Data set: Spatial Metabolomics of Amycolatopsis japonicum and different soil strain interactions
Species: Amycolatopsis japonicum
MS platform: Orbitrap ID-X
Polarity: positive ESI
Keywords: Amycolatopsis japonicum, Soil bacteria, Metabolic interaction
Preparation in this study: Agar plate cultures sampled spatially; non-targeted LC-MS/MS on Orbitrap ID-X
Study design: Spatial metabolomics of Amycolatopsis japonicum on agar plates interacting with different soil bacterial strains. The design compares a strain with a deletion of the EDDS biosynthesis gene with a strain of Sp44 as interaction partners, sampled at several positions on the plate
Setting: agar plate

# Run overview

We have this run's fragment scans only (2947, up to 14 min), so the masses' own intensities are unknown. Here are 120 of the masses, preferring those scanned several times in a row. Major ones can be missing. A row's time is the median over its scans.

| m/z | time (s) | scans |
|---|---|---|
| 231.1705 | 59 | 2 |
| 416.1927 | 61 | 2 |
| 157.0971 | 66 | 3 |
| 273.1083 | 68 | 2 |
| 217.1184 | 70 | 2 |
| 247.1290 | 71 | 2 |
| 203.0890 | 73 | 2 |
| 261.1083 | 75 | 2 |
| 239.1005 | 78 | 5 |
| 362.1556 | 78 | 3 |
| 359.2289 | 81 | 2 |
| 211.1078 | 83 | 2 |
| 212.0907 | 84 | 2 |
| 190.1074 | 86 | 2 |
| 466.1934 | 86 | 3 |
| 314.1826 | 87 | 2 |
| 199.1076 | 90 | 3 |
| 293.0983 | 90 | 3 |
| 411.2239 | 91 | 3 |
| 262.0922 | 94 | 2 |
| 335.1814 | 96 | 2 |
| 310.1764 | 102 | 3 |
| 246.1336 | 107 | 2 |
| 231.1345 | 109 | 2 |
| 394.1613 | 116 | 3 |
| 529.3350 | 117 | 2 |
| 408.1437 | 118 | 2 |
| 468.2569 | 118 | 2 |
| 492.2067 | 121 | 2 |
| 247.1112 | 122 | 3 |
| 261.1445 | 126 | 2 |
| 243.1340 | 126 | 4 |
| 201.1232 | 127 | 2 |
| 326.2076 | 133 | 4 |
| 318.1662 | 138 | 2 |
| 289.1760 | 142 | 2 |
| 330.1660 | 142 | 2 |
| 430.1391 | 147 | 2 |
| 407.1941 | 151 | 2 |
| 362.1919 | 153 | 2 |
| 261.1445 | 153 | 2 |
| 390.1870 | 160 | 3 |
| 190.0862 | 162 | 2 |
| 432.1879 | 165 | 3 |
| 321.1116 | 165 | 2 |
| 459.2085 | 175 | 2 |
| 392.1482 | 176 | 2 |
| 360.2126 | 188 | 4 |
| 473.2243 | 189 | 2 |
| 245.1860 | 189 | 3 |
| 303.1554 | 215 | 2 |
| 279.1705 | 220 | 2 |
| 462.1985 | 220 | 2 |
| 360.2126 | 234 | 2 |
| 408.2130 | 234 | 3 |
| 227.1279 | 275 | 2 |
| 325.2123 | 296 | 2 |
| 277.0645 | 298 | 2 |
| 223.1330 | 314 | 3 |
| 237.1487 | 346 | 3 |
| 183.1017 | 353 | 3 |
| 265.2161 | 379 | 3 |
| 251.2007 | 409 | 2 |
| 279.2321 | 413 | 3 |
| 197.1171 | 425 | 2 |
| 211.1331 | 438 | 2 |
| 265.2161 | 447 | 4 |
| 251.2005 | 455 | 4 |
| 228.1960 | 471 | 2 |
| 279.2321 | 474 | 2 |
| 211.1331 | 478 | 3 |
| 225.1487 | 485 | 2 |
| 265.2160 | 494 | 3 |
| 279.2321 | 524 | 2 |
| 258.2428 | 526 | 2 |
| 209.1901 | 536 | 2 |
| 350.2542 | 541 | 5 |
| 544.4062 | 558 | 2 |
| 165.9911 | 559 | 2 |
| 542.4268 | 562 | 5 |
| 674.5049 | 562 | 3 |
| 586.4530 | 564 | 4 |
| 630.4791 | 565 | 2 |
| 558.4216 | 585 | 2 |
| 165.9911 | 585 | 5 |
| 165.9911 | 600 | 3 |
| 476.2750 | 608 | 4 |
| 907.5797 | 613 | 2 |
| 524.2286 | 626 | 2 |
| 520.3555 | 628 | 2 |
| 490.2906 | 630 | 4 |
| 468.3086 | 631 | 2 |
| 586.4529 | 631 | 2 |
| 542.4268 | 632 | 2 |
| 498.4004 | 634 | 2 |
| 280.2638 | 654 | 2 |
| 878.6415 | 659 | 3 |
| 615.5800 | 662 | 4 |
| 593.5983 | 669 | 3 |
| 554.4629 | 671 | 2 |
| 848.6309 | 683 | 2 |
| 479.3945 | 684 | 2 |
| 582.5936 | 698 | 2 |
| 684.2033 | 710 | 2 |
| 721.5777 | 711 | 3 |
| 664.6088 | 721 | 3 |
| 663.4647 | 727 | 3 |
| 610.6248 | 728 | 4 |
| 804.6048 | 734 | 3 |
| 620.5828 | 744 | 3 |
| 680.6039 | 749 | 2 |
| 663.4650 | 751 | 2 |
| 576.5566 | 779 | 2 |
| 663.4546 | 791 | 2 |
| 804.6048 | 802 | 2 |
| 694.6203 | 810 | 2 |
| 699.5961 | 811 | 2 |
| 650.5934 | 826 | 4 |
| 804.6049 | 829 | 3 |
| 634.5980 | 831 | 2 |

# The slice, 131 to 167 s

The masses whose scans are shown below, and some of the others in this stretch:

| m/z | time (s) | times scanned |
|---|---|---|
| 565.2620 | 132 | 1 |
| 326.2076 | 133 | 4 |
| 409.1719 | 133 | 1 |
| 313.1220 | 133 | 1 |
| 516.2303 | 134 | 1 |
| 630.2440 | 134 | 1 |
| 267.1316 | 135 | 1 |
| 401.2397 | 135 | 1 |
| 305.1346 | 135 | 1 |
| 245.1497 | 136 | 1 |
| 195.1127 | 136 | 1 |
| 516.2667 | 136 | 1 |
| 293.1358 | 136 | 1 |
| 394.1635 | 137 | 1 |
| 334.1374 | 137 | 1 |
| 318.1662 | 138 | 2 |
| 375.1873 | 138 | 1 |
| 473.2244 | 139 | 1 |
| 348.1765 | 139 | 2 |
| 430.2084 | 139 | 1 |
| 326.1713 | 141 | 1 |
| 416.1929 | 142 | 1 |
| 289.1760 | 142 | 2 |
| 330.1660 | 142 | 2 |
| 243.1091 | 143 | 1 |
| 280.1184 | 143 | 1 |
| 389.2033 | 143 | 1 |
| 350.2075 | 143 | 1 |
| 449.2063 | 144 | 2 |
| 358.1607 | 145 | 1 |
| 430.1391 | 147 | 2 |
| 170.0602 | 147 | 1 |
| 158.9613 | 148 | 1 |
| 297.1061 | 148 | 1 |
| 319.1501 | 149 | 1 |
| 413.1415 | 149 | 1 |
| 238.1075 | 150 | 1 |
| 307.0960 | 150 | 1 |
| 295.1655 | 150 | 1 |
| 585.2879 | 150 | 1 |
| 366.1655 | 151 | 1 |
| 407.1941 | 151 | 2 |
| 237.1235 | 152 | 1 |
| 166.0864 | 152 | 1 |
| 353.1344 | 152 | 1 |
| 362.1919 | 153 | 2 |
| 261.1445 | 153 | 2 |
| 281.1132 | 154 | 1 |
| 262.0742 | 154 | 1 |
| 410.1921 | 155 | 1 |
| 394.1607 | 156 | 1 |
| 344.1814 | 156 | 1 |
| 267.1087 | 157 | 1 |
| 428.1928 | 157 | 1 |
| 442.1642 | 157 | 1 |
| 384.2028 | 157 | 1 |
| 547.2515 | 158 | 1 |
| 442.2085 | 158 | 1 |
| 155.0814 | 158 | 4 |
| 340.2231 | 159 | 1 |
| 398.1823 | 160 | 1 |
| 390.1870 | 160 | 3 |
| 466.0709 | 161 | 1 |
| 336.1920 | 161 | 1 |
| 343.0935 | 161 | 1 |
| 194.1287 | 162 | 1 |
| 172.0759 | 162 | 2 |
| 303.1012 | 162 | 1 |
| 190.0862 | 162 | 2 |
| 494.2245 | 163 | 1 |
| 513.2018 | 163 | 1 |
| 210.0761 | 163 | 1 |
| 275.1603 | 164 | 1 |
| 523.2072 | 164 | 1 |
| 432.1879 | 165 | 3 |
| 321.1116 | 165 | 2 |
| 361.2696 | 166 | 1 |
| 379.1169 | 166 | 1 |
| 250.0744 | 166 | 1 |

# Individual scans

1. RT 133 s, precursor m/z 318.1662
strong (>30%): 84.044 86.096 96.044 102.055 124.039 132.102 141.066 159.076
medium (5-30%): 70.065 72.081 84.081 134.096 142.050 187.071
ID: C13H24N3O6+; most likely C13H23N3O6 as [M+H]+. No structure assigned. (p = 0.96).
Peak assignments:
187.071 C7H11N2O4+
159.076 C6H11N2O3+
142.050 C6H8NO3+
141.066 C6H9N2O2+
134.096 C9H12N+
132.102 C6H14NO2+
124.039 C6H6NO2+
102.055 C4H8NO2+
96.044 C5H6NO+
86.096 C5H12N+
84.081 C5H10N+
84.044 C4H6NO+
72.081 C4H10N+
70.065 C4H8N+
Chance of each structure for C13H23N3O6 [M+H]+:
Glu-Gly-Ile, CCC(C)C(NC(=O)CNC(=O)C(N)CCC(=O)O)C(=O)O (0.09)
Glu-Gly-Leu, CC(C)CC(NC(=O)CNC(=O)C(N)CCC(=O)O)C(=O)O (0.04)
Gly-Glu-Ile, CCC(C)C(NC(=O)C(CCC(=O)O)NC(=O)CN)C(=O)O (0.04)
Gly-Glu-Leu, CC(C)CC(NC(=O)C(CCC(=O)O)NC(=O)CN)C(=O)O (0.03)
other (0.80)

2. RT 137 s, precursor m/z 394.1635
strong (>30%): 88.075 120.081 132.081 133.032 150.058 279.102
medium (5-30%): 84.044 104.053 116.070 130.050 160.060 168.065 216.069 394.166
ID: Level 4: C16H20FN7O4 | [M+H]+.
Peak assignments:
394.166 precursor
216.069 C12H9FN2O+•
160.060 C6H10NO4+
150.058 C8H7FN2+•
133.032 C8H4FN+•
132.081 C9H10N+
130.050 C5H8NO3+
120.081 C8H10N+
116.070 C5H10NO2+
88.075 C4H10NO+
84.044 C4H6NO+

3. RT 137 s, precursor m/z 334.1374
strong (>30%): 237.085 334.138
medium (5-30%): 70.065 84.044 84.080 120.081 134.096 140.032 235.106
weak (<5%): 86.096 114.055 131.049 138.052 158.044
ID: C14H21N3NaO5+; most likely C14H21N3O5 as [M+Na]+. No structure assigned. (p = 0.99). Class: Polypeptides.
Peak assignments:
334.138 precursor
237.085 C9H14N2NaO4+ (C5H7NO lost)
235.106 C10H16N2NaO3+ (C4H5NO2 lost)
140.032 C4H7NNaO3+
138.052 C5H9NNaO2+
134.096 C9H12N+
131.049 C9H7O+
120.081 C8H10N+
86.096 C5H12N+
84.080 C5H10N+
84.044 C4H6NO+
70.065 C4H8N+
Chance of each structure for C14H21N3O5 [M+Na]+:
CC(=O)NCC(=O)N1CCCC1C(=O)N1CCCC1C(=O)O (in silico) (0.15)
CC(NC=O)C(=O)N1CCCC1C(=O)N1CCCC1C(=O)O (in silico) (0.04)
other (0.81)

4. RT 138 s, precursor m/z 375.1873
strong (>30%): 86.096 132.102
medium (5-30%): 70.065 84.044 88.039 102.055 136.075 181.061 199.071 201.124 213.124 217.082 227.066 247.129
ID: [M+H]+ of C15H26N4O7; a weak lead is Gln-Asp-Ile, CCC(C)C(NC(=O)C(CC(=O)O)NC(=O)C(N)CCC(N)=O)C(=O)O or something close to it. (p = 0.50).
Peak assignments:
247.129 C10H19N2O5+
227.066 C9H11N2O5+
217.082 C8H13N2O5+
213.124 C10H17N2O3+
201.124 C9H17N2O3+
199.071 C8H11N2O4+
181.061 C8H9N2O3+
136.075 C8H10NO+
132.102 C6H14NO2+
102.055 C4H8NO2+
88.039 C3H6NO2+
86.096 C5H12N+
84.044 C4H6NO+
70.065 C4H8N+

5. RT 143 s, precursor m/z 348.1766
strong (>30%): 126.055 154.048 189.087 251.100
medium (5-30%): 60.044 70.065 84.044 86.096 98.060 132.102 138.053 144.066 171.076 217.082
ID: C14H26N3O7+; most likely C14H25N3O7 as [M+H]+. No structure assigned. (p = 0.98).
Peak assignments:
217.082 C8H13N2O5+
189.087 C7H13N2O4+
171.076 C7H11N2O3+
144.066 C6H10NO3+
132.102 C6H14NO2+
126.055 C6H8NO2+
98.060 C5H8NO+
86.096 C5H12N+
84.044 C4H6NO+
70.065 C4H8N+
60.044 C2H6NO+

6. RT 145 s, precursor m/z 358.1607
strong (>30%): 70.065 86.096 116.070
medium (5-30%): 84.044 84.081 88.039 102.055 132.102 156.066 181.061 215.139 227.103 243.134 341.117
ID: C15H24N3O7+; most likely C15H23N3O7 as [M+H]+. No structure assigned. (p = 0.75).
Peak assignments:
243.134 C11H19N2O4+
227.103 C10H15N2O4+
215.139 C10H19N2O3+
181.061 C8H9N2O3+
156.066 C7H10NO3+
132.102 C6H14NO2+
116.070 C5H10NO2+
102.055 C4H8NO2+
88.039 C3H6NO2+
86.096 C5H12N+
84.081 C5H10N+
84.044 C4H6NO+
70.065 C4H8N+

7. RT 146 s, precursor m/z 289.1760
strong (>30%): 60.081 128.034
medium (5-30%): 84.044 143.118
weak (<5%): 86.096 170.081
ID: Tentative composition C13H25N2O5+. (p = 0.57).
Peak assignments:
170.081 C8H12NO3+
143.118 C7H15N2O+
128.034 C5H6NO3+
84.044 C4H6NO+
60.081 C3H10N+

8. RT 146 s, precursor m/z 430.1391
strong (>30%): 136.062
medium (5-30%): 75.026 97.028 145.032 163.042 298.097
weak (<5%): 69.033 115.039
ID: C16H24N5O7S+; most likely C16H23N5O7S as [M+H]+. No structure assigned. (p = 0.89). Class: 5'-deoxyribonucleosides.
Peak assignments:
298.097 C11H16N5O3S+
163.042 C6H11O3S+
145.032 C6H9O2S+
136.062 C5H6N5+
97.028 C5H5O2+
75.026 C3H7S+
Chance of each structure for C16H23N5O7S [M+H]+:
CSCC1OC(n2cnc3c(NC4OC(CO)C(O)C4O)ncnc32)C(O)C1O (in silico) (0.20)
other (0.80)

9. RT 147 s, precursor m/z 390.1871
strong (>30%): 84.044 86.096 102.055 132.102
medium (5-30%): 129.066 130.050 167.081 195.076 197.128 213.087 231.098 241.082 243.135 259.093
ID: [M+H]+ of C16H27N3O8; a weak lead is Glu-Glu-Leu, CC(C)CC(NC(=O)C(CCC(=O)O)NC(=O)C(N)CCC(=O)O)C(=O)O or something close to it. (p = 0.52). Class: Polypeptides.
Peak assignments:
259.093 C10H15N2O6+
241.082 C10H13N2O5+
231.098 C9H15N2O5+
213.087 C9H13N2O4+
197.128 C10H17N2O2+
195.076 C9H11N2O3+
167.081 C8H11N2O2+
132.102 C6H14NO2+
130.050 C5H8NO3+
129.066 C5H9N2O2+
102.055 C4H8NO2+
86.096 C5H12N+
84.044 C4H6NO+
Chance of each structure for C16H27N3O8 [M+H]+:
Glu-Glu-Leu, CC(C)CC(NC(=O)C(CCC(=O)O)NC(=O)C(N)CCC(=O)O)C(=O)O (0.34)
Glu-Glu-Ile, CCC(C)C(NC(=O)C(CCC(=O)O)NC(=O)C(N)CCC(=O)O)C(=O)O (0.10)
other (0.56)

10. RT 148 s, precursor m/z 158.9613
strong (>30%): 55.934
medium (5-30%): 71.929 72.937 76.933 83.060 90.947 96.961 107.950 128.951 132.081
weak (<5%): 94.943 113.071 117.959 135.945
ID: Reads as salt cluster ion. (p = 0.80)

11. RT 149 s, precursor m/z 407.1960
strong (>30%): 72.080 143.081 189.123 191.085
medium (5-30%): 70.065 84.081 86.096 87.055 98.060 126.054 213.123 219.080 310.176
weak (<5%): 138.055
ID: Tentative composition C16H31N4O6S+. (p = 0.79).
Peak assignments:
310.176 C15H24N3O4+
213.123 C10H17N2O3+
189.123 C8H17N2O3+
143.081 C6H11N2O2+
138.055 C7H8NO2+
126.054 C6H8NO2+
98.060 C5H8NO+
87.055 C3H7N2O+
86.096 C5H12N+
84.081 C5H10N+
72.080 C4H10N+
70.065 C4H8N+
Chance of each structure for C16H30N4O6S [M+H]+:
CSCCC(NC(=O)C(N)CO)C(=O)NC(C(=O)NC(C)C(=O)O)C(C)C (in silico) (0.07)
CCCC(NC(=O)C(CCSC)NC(=O)C(N)CO)C(=O)NC(C)C(=O)O (in silico) (0.06)
CSCCC(NC(=O)C(N)CO)C(=O)NC(C)C(=O)NC(C(=O)O)C(C)C (in silico) (0.04)
other (0.83)

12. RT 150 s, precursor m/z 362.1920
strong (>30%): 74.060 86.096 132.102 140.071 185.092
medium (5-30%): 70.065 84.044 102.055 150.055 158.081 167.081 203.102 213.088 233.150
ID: C15H28N3O7+; most likely C15H27N3O7 as [M+H]+. No structure assigned. (p = 0.97).
Peak assignments:
233.150 C10H21N2O4+
213.088 C9H13N2O4+
203.102 C8H15N2O4+
185.092 C8H13N2O3+
167.081 C8H11N2O2+
158.081 C7H12NO3+
150.055 C8H8NO2+
140.071 C7H10NO2+
132.102 C6H14NO2+
102.055 C4H8NO2+
86.096 C5H12N+
84.044 C4H6NO+
74.060 C3H8NO+
70.065 C4H8N+
Chance of each structure for C15H27N3O7 [M+H]+:
Glu-Thr-Leu, CC(C)CC(NC(=O)C(NC(=O)C(N)CCC(=O)O)C(C)O)C(=O)O (0.07)
Glu-Thr-Ile, CCC(C)C(NC(=O)C(NC(=O)C(N)CCC(=O)O)C(C)O)C(=O)O (0.04)
other (0.89)

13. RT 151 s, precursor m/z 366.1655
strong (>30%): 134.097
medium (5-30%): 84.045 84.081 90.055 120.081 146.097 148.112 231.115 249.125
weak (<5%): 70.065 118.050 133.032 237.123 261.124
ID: C17H24N3O6+; most likely C17H23N3O6 as [M+H]+. No structure assigned. This scan alone may not settle the call. (p = 0.70).
Peak assignments:
148.112 C10H14N+
134.097 C9H12N+
120.081 C8H10N+
90.055 C3H8NO2+
84.081 C5H10N+
84.045 C4H6NO+

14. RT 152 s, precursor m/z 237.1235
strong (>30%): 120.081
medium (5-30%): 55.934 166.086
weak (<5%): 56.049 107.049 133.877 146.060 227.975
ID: C12H17N2O3+; most likely C12H16N2O3 as [M+H]+. No structure assigned. (p = 0.97). Class: Carboxylic acids and derivatives.
Peak assignments:
166.086 C9H12NO2+ (C3H5NO lost)
120.081 C8H10N+
Chance of each structure for C12H16N2O3 [M+H]+:
2-(ethylcarbamoylamino)-3-phenylpropanoic acid, CCNC(=O)NC(Cc1ccccc1)C(=O)O (0.14)
Ala-phe, CC(N)C(=O)NC(Cc1ccccc1)C(=O)O (0.11)
beta-Ala-Phe, NCCC(=O)NC(Cc1ccccc1)C(=O)O (0.05)
other (0.70)

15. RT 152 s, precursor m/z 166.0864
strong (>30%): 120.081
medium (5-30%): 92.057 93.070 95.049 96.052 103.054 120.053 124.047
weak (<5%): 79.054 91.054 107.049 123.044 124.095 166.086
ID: The ion is C9H12NO2+. May be an in-source fragment. (p = 1.00).
Peak assignments:
166.086 precursor
120.081 C8H10N+ (CH2O2 lost)
103.054 C8H7+ (CH5NO2 lost)
95.049 C6H7O+ (C3H5NO lost)
93.070 C7H9+ (C2H3NO2 lost)
91.054 C7H7+ (C2H5NO2 lost)
79.054 C6H7+ (C3H5NO2 lost)

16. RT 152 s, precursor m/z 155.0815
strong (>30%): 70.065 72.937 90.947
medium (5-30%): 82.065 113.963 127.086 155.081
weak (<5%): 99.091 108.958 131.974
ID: Tentative composition C7H11N2O2+. Much of the strong signal is not assigned to this ion.

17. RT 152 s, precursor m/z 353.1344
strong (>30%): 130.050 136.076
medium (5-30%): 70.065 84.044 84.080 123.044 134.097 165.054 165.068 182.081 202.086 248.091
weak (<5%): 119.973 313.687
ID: C16H21N2O7+; most likely C16H20N2O7 as [M+H]+. No structure assigned. (p = 0.98). Class: Carboxylic acids and derivatives.
Peak assignments:
248.091 C13H14NO4+
202.086 C12H12NO2+
182.081 C9H12NO3+
165.054 C9H9O3+
136.076 C8H10NO+
134.097 C9H12N+
130.050 C5H8NO3+
123.044 C7H7O2+
84.080 C5H10N+
84.044 C4H6NO+
70.065 C4H8N+
Chance of each structure for C16H20N2O7 [M+H]+:
CC(=O)NC(CCC(=O)NC(Cc1ccc(O)cc1)C(=O)O)C(=O)O (in silico) (0.21)
other (0.79)

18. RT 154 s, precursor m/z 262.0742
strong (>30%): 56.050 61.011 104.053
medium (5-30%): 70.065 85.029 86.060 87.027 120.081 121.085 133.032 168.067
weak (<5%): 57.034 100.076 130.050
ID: The ion is C10H16NO5S+. (p = 0.99). Class: Carboxylic acids and derivatives.
Peak assignments:
133.032 C5H9O2S+
120.081 C8H10N+
104.053 C4H10NS+
87.027 C4H7S+
86.060 C4H8NO+
85.029 C4H5O2+
70.065 C4H8N+
61.011 C2H5S+
56.050 C3H6N+
Chance of each structure for C10H15NO5S [M+H]+:
CSCCC(NC(=O)C1CCC(=O)O1)C(=O)O (in silico) (0.05)
CSCCC(NC(=O)C1=COCCO1)C(=O)O (0.05)
CSCCC(NC(=O)CCC(=O)C=O)C(=O)O (in silico) (0.04)
other (0.86)

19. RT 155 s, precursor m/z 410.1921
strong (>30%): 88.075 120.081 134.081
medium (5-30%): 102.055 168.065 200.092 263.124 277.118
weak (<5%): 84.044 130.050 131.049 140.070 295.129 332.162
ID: C19H28N3O7+; most likely C19H27N3O7 as [M+H]+. No structure assigned. (p = 0.99).
Peak assignments:
295.129 C14H19N2O5+
277.118 C14H17N2O4+
263.124 C10H19N2O6+
200.092 C9H14NO4+
168.065 C8H10NO3+
134.081 C5H12NO3+
130.050 C5H8NO3+
120.081 C8H10N+
102.055 C4H8NO2+
88.075 C4H10NO+

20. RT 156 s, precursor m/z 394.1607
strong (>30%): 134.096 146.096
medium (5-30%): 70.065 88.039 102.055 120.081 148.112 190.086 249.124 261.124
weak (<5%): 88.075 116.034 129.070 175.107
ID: The ion is C18H24N3O7+. This ion alone may not settle the call. (p = 0.92).
Peak assignments:
261.124 C14H17N2O3+
249.124 C13H17N2O3+
190.086 C11H12NO2+
148.112 C10H14N+
146.096 C10H12N+
134.096 C9H12N+
129.070 C10H9+
120.081 C8H10N+
116.034 C4H6NO3+
102.055 C4H8NO2+
88.039 C3H6NO2+
70.065 C4H8N+

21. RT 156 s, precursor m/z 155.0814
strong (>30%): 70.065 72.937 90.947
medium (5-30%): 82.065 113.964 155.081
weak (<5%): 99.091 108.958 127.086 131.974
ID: Tentative composition C7H11N2O2+. Much of the strong signal is not assigned to this ion.

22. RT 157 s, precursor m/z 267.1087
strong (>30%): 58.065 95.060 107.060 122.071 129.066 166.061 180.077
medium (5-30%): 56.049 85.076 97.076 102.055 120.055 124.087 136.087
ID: C11H15N4O4+; most likely C11H14N4O4 as [M+H]+. No structure assigned. (p = 0.76).
Peak assignments:
180.077 C8H10N3O2+ (C3H5NO2 lost)
166.061 C7H8N3O2+
136.087 C7H10N3+
129.066 C5H9N2O2+
124.087 C6H10N3+
122.071 C6H8N3+
120.055 C6H6N3+
107.060 C6H7N2+
102.055 C4H8NO2+
97.076 C5H9N2+
95.060 C5H7N2+
85.076 C4H9N2+
58.065 C3H8N+
56.049 C3H6N+

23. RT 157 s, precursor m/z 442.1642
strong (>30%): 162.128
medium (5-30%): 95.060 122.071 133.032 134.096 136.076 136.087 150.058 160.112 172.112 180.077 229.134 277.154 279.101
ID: C19H28N3O7S+; most likely C19H27N3O7S as [M+H]+. No structure assigned. (p = 0.98). Class: Carboxylic acids and derivatives.
Peak assignments:
277.154 C15H21N2O3+
229.134 C14H17N2O+
180.077 C8H10N3O2+
172.112 C12H14N+
162.128 C11H16N+
160.112 C11H14N+
150.058 C5H12NO2S+
136.087 C7H10N3+
136.076 C8H10NO+
134.096 C9H12N+
133.032 C5H9O2S+
122.071 C6H8N3+
95.060 C5H7N2+
Chance of each structure for C19H27N3O7S [M+H]+:
CSCCC(NC(=O)CCC(NC(=O)C(N)Cc1ccc(O)cc1)C(=O)O)C(=O)O (in silico) (0.16)
Tyr-Glu-Met, CSCCC(NC(=O)C(CCC(=O)O)NC(=O)C(N)Cc1ccc(O)cc1)C(=O)O (0.05)
other (0.79)

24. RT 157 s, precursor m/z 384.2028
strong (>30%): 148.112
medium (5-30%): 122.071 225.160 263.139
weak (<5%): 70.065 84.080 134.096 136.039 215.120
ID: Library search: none. No formula scored well. Small ions: 148.112 C10H14N+, 122.071 C6H8N3+.

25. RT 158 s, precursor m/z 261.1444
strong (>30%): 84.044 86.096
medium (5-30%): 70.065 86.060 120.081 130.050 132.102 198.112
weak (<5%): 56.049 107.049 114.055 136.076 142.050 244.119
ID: The ion is C11H21N2O5+. (p = 1.00). Class: Carboxylic acids and derivatives. May be an in-source fragment.
Peak assignments:
198.112 C10H16NO3+ (CH5NO2 lost)
136.076 C8H10NO+
132.102 C6H14NO2+
130.050 C5H8NO3+
120.081 C8H10N+
114.055 C5H8NO2+
86.096 C5H12N+
86.060 C4H8NO+
84.044 C4H6NO+
70.065 C4H8N+

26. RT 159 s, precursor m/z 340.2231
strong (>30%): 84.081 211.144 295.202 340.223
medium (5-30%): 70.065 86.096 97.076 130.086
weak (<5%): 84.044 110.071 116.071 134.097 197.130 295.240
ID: Tentative composition C17H30N3O4+. (p = 0.65).
Peak assignments:
340.223 precursor
295.202 C16H27N2O3+ (CH3NO lost)
211.144 C11H19N2O2+
130.086 C6H12NO2+
97.076 C5H9N2+
86.096 C5H12N+
84.081 C5H10N+
70.065 C4H8N+

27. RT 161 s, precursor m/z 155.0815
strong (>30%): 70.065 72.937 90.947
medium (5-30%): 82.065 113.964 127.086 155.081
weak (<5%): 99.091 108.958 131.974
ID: Tentative composition C7H11N2O2+. Much of the strong signal is not assigned to this ion.

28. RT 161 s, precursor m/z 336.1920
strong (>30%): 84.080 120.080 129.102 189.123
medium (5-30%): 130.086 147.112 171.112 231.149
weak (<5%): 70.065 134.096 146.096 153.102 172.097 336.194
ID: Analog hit: Phe-Gln | NC(=O)CCC(NC(=O)C(N)Cc1ccccc1)C(=O)O | [M+H]+ | delta +42.0470 | +C3H6. Ion C17H26N3O4+, neutral C17H25N3O4. Treat the relationship as a lead only.
Peak assignments:
336.194 precursor
189.123 C8H17N2O3+
172.097 C8H14NO3+
147.112 C6H15N2O2+
130.086 C6H12NO2+
129.102 C6H13N2O+
120.080 C8H10N+
84.080 C5H10N+

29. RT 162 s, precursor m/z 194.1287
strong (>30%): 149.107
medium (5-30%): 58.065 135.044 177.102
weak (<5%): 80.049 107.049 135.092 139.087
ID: The ion is C10H16N3O+. (p = 1.00).
Peak assignments:
177.102 C10H13N2O+ (NH3 lost)
149.107 C9H13N2+ (CH3NO lost)
135.092 C8H11N2+ (C2H5NO lost)
107.049 C7H7O+ (C3H9N3 lost)
58.065 C3H8N+

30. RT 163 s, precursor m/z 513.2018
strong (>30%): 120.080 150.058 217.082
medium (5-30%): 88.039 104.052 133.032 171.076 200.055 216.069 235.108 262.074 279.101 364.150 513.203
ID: C22H33N4O8S+; most likely C22H32N4O8S as [M+H]+. No structure assigned. (p = 0.97). Class: Carboxylic acids and derivatives.
Peak assignments:
513.203 precursor
364.150 C17H22N3O6+
262.074 C10H16NO5S+
235.108 C12H15N2O3+
217.082 C8H13N2O5+
216.069 C9H14NO3S+
200.055 C8H10NO5+
171.076 C7H11N2O3+
150.058 C5H12NO2S+
133.032 C5H9O2S+
120.080 C8H10N+
104.052 C4H10NS+
88.039 C3H6NO2+
Chance of each structure for C22H32N4O8S [M+H]+:
CSCCC(NC(=O)CCC(NCC(NC(=O)C(N)Cc1ccccc1)C(=O)O)C(=O)O)C(=O)O (in silico) (0.09)
CSCCC(NC(=O)CCC(NC(=O)C(CO)NC(=O)C(N)Cc1ccccc1)C(=O)O)C(=O)O (in silico) (0.03)
other (0.88)

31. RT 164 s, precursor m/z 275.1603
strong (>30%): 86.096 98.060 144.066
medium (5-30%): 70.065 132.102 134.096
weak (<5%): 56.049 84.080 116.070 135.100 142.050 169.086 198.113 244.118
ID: Level 3: related to the [M+H]+ ion of gamma-Glutamylleucine, CC(C)CC(NC(=O)CCC(N)C(=O)O)C(=O)O, with +CH2 (+14.0157 Da). Ion C12H23N2O5+, neutral C12H22N2O5. Probably one more CH2 (methylated form or homolog); the site is not known. The formula is firmer than the structure.
Peak assignments:
244.118 C11H18NO5+ (CH5N lost)
198.113 C10H16NO3+ (C2H7NO2 lost)
169.086 C9H13O3+
144.066 C6H10NO3+
142.050 C6H8NO3+
132.102 C6H14NO2+
116.070 C5H10NO2+
98.060 C5H8NO+
86.096 C5H12N+
70.065 C4H8N+
56.049 C3H6N+

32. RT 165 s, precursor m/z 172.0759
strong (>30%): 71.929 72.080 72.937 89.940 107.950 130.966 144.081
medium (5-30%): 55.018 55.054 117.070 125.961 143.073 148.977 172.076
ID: The ion is C11H10NO+. This scan alone may not settle the call. Much of the strong signal is not assigned to this ion.

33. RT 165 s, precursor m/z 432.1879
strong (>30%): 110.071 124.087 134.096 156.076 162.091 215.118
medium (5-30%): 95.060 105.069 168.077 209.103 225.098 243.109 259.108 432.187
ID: C20H26N5O6+; most likely C20H25N5O6 as [M+H]+. No structure assigned. (p = 0.92). Class: Carboxylic acids and derivatives.
Peak assignments:
432.187 precursor
259.108 C14H15N2O3+
243.109 C9H15N4O4+
225.098 C9H13N4O3+
215.118 C13H15N2O+
209.103 C9H13N4O2+
168.077 C7H10N3O2+
162.091 C10H12NO+
156.076 C6H10N3O2+
134.096 C9H12N+
124.087 C6H10N3+
110.071 C5H8N3+
105.069 C8H9+
95.060 C5H7N2+

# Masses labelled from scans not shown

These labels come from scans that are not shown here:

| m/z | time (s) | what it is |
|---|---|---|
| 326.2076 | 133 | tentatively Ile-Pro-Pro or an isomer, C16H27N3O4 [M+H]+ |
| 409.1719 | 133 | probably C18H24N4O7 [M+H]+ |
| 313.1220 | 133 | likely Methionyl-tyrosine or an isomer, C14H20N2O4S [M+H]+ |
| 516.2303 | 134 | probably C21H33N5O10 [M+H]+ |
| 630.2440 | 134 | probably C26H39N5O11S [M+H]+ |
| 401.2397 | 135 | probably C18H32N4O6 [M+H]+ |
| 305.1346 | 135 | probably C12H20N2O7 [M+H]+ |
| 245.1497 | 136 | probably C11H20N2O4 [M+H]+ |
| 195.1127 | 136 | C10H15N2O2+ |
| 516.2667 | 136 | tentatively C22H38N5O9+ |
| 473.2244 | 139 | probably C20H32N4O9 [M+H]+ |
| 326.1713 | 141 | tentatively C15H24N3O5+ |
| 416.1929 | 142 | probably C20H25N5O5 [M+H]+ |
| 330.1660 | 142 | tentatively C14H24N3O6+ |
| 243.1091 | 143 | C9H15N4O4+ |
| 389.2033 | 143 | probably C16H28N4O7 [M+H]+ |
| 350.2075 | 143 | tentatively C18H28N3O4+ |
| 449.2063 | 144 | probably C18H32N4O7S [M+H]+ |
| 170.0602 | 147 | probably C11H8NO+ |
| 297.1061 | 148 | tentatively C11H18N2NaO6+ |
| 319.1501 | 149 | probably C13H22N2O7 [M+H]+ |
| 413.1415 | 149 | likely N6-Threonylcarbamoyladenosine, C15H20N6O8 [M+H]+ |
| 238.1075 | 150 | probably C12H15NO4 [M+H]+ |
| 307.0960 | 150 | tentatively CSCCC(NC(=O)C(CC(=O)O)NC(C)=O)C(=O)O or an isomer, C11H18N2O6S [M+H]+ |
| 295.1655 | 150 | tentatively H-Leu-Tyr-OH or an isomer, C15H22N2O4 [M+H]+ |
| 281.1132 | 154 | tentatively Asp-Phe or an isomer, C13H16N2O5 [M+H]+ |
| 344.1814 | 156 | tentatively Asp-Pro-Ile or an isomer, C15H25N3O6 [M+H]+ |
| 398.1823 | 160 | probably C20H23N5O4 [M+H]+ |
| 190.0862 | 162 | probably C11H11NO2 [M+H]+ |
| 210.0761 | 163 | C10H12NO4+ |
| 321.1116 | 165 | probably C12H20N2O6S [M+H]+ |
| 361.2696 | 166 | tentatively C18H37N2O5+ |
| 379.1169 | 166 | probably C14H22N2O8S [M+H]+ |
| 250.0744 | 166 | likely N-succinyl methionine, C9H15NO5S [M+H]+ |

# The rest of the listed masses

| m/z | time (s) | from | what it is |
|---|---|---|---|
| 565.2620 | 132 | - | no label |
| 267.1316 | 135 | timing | probably [M+Na]+ of the molecule that gives 245.1497 (C11H20N2O4) |
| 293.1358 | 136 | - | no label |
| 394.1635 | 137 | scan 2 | probably C16H20FN7O4 [M+H]+ |
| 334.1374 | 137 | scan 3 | probably C14H21N3O5 [M+Na]+ |
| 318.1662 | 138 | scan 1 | probably C13H23N3O6 [M+H]+ |
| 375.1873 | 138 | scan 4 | tentatively Gln-Asp-Ile or an isomer, C15H26N4O7 [M+H]+ |
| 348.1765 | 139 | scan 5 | probably C14H25N3O7 [M+H]+ |
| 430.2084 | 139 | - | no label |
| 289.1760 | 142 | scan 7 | tentatively C13H25N2O5+ |
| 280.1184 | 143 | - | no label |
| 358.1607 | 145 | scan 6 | probably C15H23N3O7 [M+H]+ |
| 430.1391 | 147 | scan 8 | probably C16H23N5O7S [M+H]+ |
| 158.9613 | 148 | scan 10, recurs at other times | probably a salt cluster ion (perhaps background, or a peak's tail) |
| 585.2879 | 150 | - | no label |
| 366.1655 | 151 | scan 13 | probably C17H23N3O6 [M+H]+ |
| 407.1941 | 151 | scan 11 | tentatively C16H31N4O6S+ |
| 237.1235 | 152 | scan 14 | probably C12H16N2O3 [M+H]+ |
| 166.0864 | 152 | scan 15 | C9H12NO2+ |
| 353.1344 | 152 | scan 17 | probably C16H20N2O7 [M+H]+ |
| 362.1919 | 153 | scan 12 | probably C15H27N3O7 [M+H]+ |
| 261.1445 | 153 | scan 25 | C11H21N2O5+ |
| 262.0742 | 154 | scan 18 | C10H16NO5S+ |
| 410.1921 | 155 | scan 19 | probably C19H27N3O7 [M+H]+ |
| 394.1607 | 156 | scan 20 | probably C18H24N3O7+ |
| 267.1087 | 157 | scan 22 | probably C11H14N4O4 [M+H]+ |
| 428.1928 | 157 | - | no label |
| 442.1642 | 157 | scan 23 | probably C19H27N3O7S [M+H]+ |
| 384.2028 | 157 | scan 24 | no label |
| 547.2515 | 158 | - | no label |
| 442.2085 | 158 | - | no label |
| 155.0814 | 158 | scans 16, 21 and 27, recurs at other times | tentatively C7H11N2O2+ (the spectrum may be mixed) (perhaps background, or a peak's tail) |
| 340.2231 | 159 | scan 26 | tentatively C17H30N3O4+ |
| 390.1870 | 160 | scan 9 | tentatively Glu-Glu-Leu or an isomer, C16H27N3O8 [M+H]+ |
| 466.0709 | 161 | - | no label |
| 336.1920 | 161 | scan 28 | probably C17H25N3O4 [M+H]+ |
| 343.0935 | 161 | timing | probably [M+Na]+ of the molecule that gives 321.1116 (C12H20N2O6S) |
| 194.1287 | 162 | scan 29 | C10H16N3O+ |
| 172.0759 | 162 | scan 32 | probably C11H10NO+ (the spectrum may be mixed) |
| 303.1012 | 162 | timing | probably [M+H-H2O]+ of the molecule that gives 321.1116 (C12H20N2O6S) |
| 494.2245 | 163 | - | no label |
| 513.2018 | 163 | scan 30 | probably C22H32N4O8S [M+H]+ |
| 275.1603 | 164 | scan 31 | probably C12H22N2O5 [M+H]+ |
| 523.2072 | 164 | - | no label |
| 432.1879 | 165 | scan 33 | probably C20H25N5O6 [M+H]+ |

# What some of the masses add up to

- At 136 s, 2 masses probably come from one molecule, C11H20N2O4: 245.1497 [M+H]+ and 267.1316 [M+Na]+.
- At 165 s, 3 masses probably come from one molecule, C12H20N2O6S: 321.1116 [M+H]+, 343.0935 [M+Na]+ and 303.1012 [M+H-H2O]+.